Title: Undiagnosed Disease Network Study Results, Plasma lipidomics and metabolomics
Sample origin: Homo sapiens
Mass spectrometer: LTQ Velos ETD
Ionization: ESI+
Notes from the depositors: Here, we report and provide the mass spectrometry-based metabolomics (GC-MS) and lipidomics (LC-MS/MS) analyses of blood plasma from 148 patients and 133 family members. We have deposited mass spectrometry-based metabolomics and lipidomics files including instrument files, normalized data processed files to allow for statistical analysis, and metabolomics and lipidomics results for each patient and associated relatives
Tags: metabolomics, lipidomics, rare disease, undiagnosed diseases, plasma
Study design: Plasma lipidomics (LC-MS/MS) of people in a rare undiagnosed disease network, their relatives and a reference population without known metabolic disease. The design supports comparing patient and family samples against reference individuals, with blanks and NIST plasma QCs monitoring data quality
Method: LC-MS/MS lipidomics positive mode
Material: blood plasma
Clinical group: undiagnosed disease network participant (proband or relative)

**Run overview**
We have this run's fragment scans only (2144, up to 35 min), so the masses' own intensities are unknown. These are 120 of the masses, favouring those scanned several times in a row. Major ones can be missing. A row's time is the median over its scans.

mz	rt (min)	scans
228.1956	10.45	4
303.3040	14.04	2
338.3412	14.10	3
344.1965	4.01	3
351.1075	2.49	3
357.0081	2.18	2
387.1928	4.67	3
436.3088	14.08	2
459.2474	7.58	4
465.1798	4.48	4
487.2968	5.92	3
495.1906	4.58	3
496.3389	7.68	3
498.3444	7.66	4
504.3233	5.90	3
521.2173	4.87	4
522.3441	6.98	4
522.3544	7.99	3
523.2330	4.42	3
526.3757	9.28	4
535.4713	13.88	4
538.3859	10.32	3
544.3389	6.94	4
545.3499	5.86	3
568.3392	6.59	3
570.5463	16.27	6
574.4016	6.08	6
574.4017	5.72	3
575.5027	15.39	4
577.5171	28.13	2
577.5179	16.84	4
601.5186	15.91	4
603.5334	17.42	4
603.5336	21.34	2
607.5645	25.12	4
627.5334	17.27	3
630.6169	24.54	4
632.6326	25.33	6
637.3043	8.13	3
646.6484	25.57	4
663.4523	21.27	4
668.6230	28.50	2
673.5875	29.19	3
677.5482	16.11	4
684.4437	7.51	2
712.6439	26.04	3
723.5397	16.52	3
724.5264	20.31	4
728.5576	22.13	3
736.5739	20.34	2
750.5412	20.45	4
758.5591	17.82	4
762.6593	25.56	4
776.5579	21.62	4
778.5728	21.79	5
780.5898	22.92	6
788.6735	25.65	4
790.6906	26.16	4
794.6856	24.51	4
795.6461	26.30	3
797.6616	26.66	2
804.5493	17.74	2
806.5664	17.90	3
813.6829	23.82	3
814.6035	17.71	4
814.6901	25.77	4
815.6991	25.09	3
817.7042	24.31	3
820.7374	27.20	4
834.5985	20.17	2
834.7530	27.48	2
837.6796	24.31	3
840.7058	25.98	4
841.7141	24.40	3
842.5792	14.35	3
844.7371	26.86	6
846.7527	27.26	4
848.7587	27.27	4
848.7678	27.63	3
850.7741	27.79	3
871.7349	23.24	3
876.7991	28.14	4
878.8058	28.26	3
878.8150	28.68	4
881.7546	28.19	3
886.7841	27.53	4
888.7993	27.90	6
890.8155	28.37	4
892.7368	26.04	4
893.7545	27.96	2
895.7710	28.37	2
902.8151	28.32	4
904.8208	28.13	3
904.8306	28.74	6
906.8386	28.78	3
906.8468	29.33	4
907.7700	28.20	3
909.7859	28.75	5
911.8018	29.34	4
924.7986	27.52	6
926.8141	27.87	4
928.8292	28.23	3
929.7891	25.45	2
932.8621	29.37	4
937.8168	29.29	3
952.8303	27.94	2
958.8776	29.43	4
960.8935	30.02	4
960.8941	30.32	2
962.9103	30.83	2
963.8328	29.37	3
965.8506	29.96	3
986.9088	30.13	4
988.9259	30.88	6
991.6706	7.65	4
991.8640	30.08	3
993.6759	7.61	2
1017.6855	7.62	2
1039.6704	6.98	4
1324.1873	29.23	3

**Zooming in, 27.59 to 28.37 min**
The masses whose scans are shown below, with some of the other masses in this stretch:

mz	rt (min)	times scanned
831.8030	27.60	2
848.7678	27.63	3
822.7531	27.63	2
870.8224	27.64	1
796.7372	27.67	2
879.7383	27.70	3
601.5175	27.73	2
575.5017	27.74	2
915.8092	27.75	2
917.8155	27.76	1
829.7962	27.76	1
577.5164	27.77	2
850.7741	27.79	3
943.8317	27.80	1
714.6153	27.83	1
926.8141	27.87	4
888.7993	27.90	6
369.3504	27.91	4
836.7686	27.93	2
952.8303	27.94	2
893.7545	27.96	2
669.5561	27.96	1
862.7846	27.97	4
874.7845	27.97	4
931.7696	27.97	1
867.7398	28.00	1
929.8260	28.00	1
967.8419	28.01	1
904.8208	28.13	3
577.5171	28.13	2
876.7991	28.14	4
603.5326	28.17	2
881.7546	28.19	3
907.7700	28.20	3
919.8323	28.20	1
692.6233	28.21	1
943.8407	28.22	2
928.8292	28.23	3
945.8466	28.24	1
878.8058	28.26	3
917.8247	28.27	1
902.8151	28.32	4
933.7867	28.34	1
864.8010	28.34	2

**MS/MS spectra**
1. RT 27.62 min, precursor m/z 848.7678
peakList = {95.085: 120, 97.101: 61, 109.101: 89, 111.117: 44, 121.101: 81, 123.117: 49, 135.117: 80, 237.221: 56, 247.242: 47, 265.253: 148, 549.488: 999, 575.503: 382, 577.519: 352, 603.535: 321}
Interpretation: Lipid: TG 50:2 (C53H98O6, [M+NH4]+).
Peak formulas, by exact mass:
  95.085 = C7H11+
  97.101 = C7H13+
  109.101 = C8H13+
  111.117 = C8H15+
  121.101 = C9H13+
  123.117 = C9H15+
  135.117 = C10H15+
  237.221 = C16H29O+
  247.242 = C18H31+
  265.253 = C18H33O+
  549.488 = C35H65O4+
  575.503 = C37H67O4+
  577.519 = C37H69O4+
  603.535 = C39H71O4+

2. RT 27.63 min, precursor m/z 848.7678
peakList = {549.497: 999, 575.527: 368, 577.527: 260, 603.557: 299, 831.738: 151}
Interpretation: The ion is C53H102NO6+.

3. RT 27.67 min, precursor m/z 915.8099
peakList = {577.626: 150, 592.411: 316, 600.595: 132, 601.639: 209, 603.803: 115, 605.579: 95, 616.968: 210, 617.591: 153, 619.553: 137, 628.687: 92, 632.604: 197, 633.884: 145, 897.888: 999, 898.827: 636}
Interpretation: The ion is C57H107N2O6+. Another ion of the same compound would help confirm this. Much of the strong signal is not assigned to this ion.

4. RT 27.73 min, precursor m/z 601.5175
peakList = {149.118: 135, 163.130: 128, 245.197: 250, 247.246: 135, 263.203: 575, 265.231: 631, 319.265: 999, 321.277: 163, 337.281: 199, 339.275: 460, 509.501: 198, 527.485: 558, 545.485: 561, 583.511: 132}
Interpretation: Ion formula probably C39H69O4+. A better scan would help confirm this.

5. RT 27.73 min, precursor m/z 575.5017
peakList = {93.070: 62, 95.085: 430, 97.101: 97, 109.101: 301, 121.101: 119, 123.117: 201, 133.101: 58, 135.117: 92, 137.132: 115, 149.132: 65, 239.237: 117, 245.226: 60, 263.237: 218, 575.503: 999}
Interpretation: The ion is C37H67O4+. Confidence 0.99. Class: Glycerolipids.
Peak formulas, by exact mass:
  93.070 = C7H9+
  95.085 = C7H11+
  97.101 = C7H13+
  109.101 = C8H13+
  121.101 = C9H13+
  123.117 = C9H15+
  133.101 = C10H13+
  135.117 = C10H15+
  137.132 = C10H17+
  149.132 = C11H17+
  239.237 = C16H31O+
  245.226 = C18H29+
  263.237 = C18H31O+
  575.503 = precursor

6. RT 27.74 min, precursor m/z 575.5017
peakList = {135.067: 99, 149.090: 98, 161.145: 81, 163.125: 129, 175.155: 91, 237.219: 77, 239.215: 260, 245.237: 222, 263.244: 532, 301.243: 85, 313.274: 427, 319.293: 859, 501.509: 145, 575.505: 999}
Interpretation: The ion is C37H67O4+. A better scan would help confirm this. Much of the strong signal is not assigned to this ion.

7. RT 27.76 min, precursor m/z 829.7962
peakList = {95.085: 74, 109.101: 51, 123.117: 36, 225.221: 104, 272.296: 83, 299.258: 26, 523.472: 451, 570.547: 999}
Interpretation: Small ions: 109.101 C8H13+, 95.085 C7H11+. No formula scored well. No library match.

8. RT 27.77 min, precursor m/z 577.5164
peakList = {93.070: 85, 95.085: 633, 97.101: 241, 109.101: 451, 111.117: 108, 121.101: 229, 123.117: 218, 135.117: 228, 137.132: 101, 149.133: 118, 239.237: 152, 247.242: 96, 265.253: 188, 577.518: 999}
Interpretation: The ion is C37H69O4+. Confidence 1.00.
Peak formulas, by exact mass:
  93.070 = C7H9+
  95.085 = C7H11+
  97.101 = C7H13+
  109.101 = C8H13+
  111.117 = C8H15+
  121.101 = C9H13+
  123.117 = C9H15+
  135.117 = C10H15+
  137.132 = C10H17+
  149.133 = C11H17+
  239.237 = C16H31O+
  247.242 = C18H31+
  265.253 = C18H33O+
  577.518 = precursor

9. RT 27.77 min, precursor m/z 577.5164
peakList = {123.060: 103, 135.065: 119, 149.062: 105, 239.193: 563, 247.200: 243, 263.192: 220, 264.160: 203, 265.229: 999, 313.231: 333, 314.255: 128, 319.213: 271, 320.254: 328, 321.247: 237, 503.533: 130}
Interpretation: The ion is C37H69O4+. A better scan would help confirm this.

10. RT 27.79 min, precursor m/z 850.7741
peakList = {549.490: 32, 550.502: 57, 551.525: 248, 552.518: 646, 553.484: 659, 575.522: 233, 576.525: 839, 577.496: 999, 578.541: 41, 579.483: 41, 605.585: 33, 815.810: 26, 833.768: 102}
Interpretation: Ion formula probably C53H102NO6+. What was isolated is the M+2 isotope of that ion.

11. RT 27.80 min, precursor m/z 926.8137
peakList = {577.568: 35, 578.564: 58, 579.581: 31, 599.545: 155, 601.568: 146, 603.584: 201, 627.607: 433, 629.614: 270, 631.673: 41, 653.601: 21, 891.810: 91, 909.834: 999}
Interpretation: Ion formula probably C59H108NO6+.

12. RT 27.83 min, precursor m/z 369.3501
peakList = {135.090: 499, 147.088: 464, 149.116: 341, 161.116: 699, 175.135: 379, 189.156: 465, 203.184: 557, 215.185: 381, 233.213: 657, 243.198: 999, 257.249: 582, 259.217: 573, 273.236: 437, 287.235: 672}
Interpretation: Ion formula probably C27H45+. A better scan would help confirm this. Much of the strong signal is not assigned to this ion.

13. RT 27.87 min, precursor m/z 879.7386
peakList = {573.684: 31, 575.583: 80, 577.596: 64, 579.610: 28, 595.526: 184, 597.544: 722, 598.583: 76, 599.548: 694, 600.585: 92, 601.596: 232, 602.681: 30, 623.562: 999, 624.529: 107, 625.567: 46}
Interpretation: Likely formula C55H100O6 ([M+Na]+, ion C55H100NaO6+). A better scan would help confirm this. Confidence 0.92.
Peak formulas, by exact mass:
  595.526 = C35H72NaO5+
  597.544 = C37H73O5+
  623.562 = C39H75O5+

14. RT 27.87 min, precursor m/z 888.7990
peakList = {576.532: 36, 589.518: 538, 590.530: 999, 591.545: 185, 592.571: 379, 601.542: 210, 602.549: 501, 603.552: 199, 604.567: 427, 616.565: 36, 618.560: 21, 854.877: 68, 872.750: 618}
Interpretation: The ion is C56H106NO6+.

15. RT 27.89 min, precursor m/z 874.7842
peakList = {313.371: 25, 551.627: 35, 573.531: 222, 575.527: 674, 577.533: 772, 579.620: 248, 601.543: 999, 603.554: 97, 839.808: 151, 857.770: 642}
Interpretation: Ion formula probably C55H104NO6+. Confidence 0.82.
Peak formulas, by exact mass:
  575.527 = C37H69NO3+•
  601.543 = C39H71NO3+•
  603.554 = C36H75O6+

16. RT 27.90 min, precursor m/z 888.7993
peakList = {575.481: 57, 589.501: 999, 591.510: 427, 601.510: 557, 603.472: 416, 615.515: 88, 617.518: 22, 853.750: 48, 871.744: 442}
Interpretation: The ion is C56H106NO6+.

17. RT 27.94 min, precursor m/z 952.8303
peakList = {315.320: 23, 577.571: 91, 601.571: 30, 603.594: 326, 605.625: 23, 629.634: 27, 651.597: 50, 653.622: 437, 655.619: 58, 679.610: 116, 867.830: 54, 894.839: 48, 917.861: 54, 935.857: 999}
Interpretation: The ion is C61H110NO6+. A better scan would help confirm this. Much of the strong signal is not assigned to this ion.

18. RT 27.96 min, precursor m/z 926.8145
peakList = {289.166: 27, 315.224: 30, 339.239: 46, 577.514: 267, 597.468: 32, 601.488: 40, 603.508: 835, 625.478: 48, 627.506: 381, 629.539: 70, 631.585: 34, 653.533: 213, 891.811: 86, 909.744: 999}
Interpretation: Ion formula probably C59H108NO6+. Much of the strong signal is not assigned to this ion.

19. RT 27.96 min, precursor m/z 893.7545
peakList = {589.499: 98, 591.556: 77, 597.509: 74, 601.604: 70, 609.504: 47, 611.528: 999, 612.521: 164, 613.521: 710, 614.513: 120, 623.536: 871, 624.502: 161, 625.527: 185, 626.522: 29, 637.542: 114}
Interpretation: The ion is C56H102NaO6+. Confidence 0.94. Class: Glycerolipids. A better scan would help confirm this.
Peak formulas, by exact mass:
  597.509 = C36H69O6+
  609.504 = C35H70NaO6+
  613.521 = C40H69O4+
  623.536 = C40H72NaO3+
  637.542 = C39H73O6+

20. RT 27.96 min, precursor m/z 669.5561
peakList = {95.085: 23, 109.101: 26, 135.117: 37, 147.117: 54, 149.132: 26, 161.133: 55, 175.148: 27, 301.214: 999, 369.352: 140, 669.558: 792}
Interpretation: A weak lead: CE 18:3, C45H74O2, [M+Na]+. Confidence 0.55.
Peak formulas, by exact mass:
  147.117 = C11H15+
  161.133 = C12H17+
  301.214 = C18H30NaO2+
  369.352 = C27H45+
  669.558 = precursor

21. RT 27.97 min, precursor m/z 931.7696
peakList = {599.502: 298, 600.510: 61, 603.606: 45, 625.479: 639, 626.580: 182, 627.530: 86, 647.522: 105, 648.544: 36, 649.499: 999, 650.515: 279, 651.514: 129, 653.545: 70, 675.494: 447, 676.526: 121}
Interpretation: The ion is C59H104NaO6+. A better scan would help confirm this.

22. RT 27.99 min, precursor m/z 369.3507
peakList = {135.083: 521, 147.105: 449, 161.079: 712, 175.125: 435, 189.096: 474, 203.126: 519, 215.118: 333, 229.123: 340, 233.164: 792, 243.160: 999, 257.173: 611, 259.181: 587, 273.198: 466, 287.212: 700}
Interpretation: The ion is C27H45+. A better scan would help confirm this. Much of the strong signal is not assigned to this ion.

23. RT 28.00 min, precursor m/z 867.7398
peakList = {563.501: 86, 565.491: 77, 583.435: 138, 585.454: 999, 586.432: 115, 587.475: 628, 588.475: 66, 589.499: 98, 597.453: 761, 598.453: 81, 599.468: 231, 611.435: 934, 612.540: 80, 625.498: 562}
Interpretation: Ion formula probably C54H100NaO6+. A better scan would help confirm this.

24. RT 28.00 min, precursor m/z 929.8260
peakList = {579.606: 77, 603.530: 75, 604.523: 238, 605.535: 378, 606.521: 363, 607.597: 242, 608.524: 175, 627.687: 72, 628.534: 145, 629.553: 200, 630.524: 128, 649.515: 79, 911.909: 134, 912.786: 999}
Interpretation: Ion formula probably C58H109N2O6+. Another ion of the same compound would help confirm this.

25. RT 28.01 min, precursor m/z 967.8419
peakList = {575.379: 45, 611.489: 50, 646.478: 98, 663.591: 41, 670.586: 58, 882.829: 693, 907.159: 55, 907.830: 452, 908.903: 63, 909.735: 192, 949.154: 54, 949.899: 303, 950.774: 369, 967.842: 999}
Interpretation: Ion formula probably C61H111N2O6+. Another ion of the same compound would help confirm this.

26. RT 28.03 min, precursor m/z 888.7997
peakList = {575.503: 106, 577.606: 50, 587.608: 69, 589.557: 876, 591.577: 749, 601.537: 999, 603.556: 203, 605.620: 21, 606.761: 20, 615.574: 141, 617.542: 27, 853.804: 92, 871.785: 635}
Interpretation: The ion is C56H106NO6+.

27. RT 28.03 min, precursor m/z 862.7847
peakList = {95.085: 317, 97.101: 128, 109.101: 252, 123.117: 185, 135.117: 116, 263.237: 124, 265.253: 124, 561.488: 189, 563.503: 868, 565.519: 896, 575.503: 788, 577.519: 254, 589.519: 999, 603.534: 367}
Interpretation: Level 3: TG 51:2 | C54H100O6 | [M+NH4]+.
Peak formulas, by exact mass:
  95.085 = C7H11+
  97.101 = C7H13+
  109.101 = C8H13+
  123.117 = C9H15+
  135.117 = C10H15+
  263.237 = C18H31O+
  265.253 = C18H33O+
  561.488 = C36H65O4+
  563.503 = C36H67O4+
  565.519 = C36H69O4+
  575.503 = C37H67O4+
  577.519 = C37H69O4+
  589.519 = C38H69O4+
  603.534 = C39H71O4+

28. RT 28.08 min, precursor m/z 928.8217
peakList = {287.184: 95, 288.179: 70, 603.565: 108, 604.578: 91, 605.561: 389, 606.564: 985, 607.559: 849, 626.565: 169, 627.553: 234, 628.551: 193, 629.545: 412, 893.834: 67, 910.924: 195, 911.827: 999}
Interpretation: The ion is C59H108NO6+. What was isolated is the M+2 isotope of that ion.

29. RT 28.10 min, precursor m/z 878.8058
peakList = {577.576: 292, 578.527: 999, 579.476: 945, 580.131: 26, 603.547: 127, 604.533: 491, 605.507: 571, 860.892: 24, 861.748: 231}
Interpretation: Ion formula probably C55H106NO6+. What was isolated is the M+2 isotope of that ion.

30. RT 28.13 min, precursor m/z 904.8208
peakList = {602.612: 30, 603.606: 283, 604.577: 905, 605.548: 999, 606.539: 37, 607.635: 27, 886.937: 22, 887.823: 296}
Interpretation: Ion formula probably C57H108NO6+.

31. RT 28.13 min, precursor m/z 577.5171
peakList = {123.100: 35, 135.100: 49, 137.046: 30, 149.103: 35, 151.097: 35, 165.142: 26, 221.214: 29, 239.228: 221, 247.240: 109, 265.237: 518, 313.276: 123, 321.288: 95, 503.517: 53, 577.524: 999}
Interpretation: Precursor loses C2H2O3 to 503.517. Small ions: 137.046 C5H5N4O+. No formula scored well. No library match.

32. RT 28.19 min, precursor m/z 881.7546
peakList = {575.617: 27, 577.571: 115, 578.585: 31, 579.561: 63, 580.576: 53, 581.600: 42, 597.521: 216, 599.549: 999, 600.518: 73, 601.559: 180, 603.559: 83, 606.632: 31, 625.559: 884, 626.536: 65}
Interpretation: The ion is C55H102NaO6+. A better scan would help confirm this.

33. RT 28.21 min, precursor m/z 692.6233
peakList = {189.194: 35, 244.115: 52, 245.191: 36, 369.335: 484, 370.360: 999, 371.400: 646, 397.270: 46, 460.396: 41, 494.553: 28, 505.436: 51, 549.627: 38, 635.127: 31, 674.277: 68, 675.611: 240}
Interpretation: Ion formula probably C47H80NO2+. What was isolated is the M+2 isotope of that ion.

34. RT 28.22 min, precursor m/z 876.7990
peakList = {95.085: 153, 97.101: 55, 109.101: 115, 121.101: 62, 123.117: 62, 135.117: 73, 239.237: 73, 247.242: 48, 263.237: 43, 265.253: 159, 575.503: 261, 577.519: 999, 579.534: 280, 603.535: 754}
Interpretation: Lipid: TG 52:2 (C55H102O6, [M+NH4]+).
Peak formulas, by exact mass:
  95.085 = C7H11+
  97.101 = C7H13+
  109.101 = C8H13+
  121.101 = C9H13+
  123.117 = C9H15+
  135.117 = C10H15+
  239.237 = C16H31O+
  247.242 = C18H31+
  263.237 = C18H31O+
  265.253 = C18H33O+
  575.503 = C37H67O4+
  577.519 = C37H69O4+
  579.534 = C37H71O4+
  603.535 = C39H71O4+

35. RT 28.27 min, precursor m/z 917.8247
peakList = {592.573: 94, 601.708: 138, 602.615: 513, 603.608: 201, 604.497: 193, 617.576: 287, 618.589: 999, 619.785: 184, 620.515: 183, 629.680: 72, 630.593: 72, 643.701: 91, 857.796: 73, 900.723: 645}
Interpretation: Ion formula probably C57H109N2O6+. Another ion of the same compound would help confirm this.

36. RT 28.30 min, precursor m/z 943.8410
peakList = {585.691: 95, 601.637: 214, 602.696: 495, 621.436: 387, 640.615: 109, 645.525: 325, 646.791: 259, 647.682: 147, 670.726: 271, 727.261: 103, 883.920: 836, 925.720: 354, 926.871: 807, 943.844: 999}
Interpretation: Ion formula probably C59H111N2O6+. Another ion of the same compound would help confirm this.

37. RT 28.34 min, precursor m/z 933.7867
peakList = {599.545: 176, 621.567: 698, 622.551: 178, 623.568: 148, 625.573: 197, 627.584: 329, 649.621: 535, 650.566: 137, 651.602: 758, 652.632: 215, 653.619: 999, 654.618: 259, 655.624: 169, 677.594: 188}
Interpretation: Ion formula probably C59H106NaO6+. Another ion of the same compound would help confirm this.

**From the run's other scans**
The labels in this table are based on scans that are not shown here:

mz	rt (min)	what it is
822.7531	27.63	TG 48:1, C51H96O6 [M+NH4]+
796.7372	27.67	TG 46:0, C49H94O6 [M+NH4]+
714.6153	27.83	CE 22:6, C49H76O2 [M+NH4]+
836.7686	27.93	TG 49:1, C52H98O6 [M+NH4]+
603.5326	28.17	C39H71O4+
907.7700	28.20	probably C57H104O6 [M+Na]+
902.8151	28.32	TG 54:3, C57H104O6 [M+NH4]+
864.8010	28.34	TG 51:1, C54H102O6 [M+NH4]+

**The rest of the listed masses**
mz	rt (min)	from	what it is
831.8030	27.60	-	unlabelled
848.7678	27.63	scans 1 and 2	TG 50:2, C53H98O6 [M+NH4]+
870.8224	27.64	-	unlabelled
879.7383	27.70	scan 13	probably C55H100O6 [M+Na]+
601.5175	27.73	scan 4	tentatively C39H69O4+
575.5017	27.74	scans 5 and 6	C37H67O4+
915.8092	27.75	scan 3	probably C57H107N2O6+ (the spectrum may be mixed)
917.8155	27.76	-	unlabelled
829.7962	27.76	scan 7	unlabelled
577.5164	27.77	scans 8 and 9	C37H69O4+
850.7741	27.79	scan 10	perhaps an isotope peak of C53H102NO6+
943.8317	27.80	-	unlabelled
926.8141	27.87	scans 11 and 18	tentatively C59H108NO6+
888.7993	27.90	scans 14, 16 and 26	probably C56H106NO6+
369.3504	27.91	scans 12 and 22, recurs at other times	tentatively C27H45+ (the spectrum may be mixed) (perhaps background, or a peak's tail)
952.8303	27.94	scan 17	probably C61H110NO6+ (the spectrum may be mixed)
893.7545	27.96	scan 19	probably C56H102NaO6+
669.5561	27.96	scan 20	tentatively CE 18:3, C45H74O2 [M+Na]+
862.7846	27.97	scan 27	TG 51:2, C54H100O6 [M+NH4]+
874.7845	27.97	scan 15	tentatively C55H104NO6+
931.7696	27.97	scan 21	probably C59H104NaO6+
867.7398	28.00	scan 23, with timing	probably [M+Na]+ of the molecule that gives 862.7846 (TG 51:2)
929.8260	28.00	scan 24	tentatively C58H109N2O6+
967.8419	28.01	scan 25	tentatively C61H111N2O6+
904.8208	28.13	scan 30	perhaps an isotope peak of C57H108NO6+
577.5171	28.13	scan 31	unlabelled
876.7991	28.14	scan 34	TG 52:2, C55H102O6 [M+NH4]+
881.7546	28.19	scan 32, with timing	probably [M+Na]+ of the molecule that gives 876.7991 (TG 52:2)
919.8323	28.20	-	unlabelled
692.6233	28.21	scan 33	perhaps an isotope peak of C47H80NO2+
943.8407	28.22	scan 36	tentatively C59H111N2O6+
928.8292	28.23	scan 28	perhaps an isotope peak of C59H108NO6+
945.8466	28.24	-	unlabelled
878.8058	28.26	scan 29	perhaps an isotope peak of C55H106NO6+
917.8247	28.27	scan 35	tentatively C57H109N2O6+
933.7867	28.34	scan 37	tentatively C59H106NaO6+

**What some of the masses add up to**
- At 27.97 min, 2 masses probably come from one molecule, TG 51:2 (C54H100O6): 862.7846 [M+NH4]+ and 867.7398 [M+Na]+.
- At 28.14 min, 2 masses probably come from one molecule, TG 52:2 (C55H102O6): 876.7991 [M+NH4]+ and 881.7546 [M+Na]+.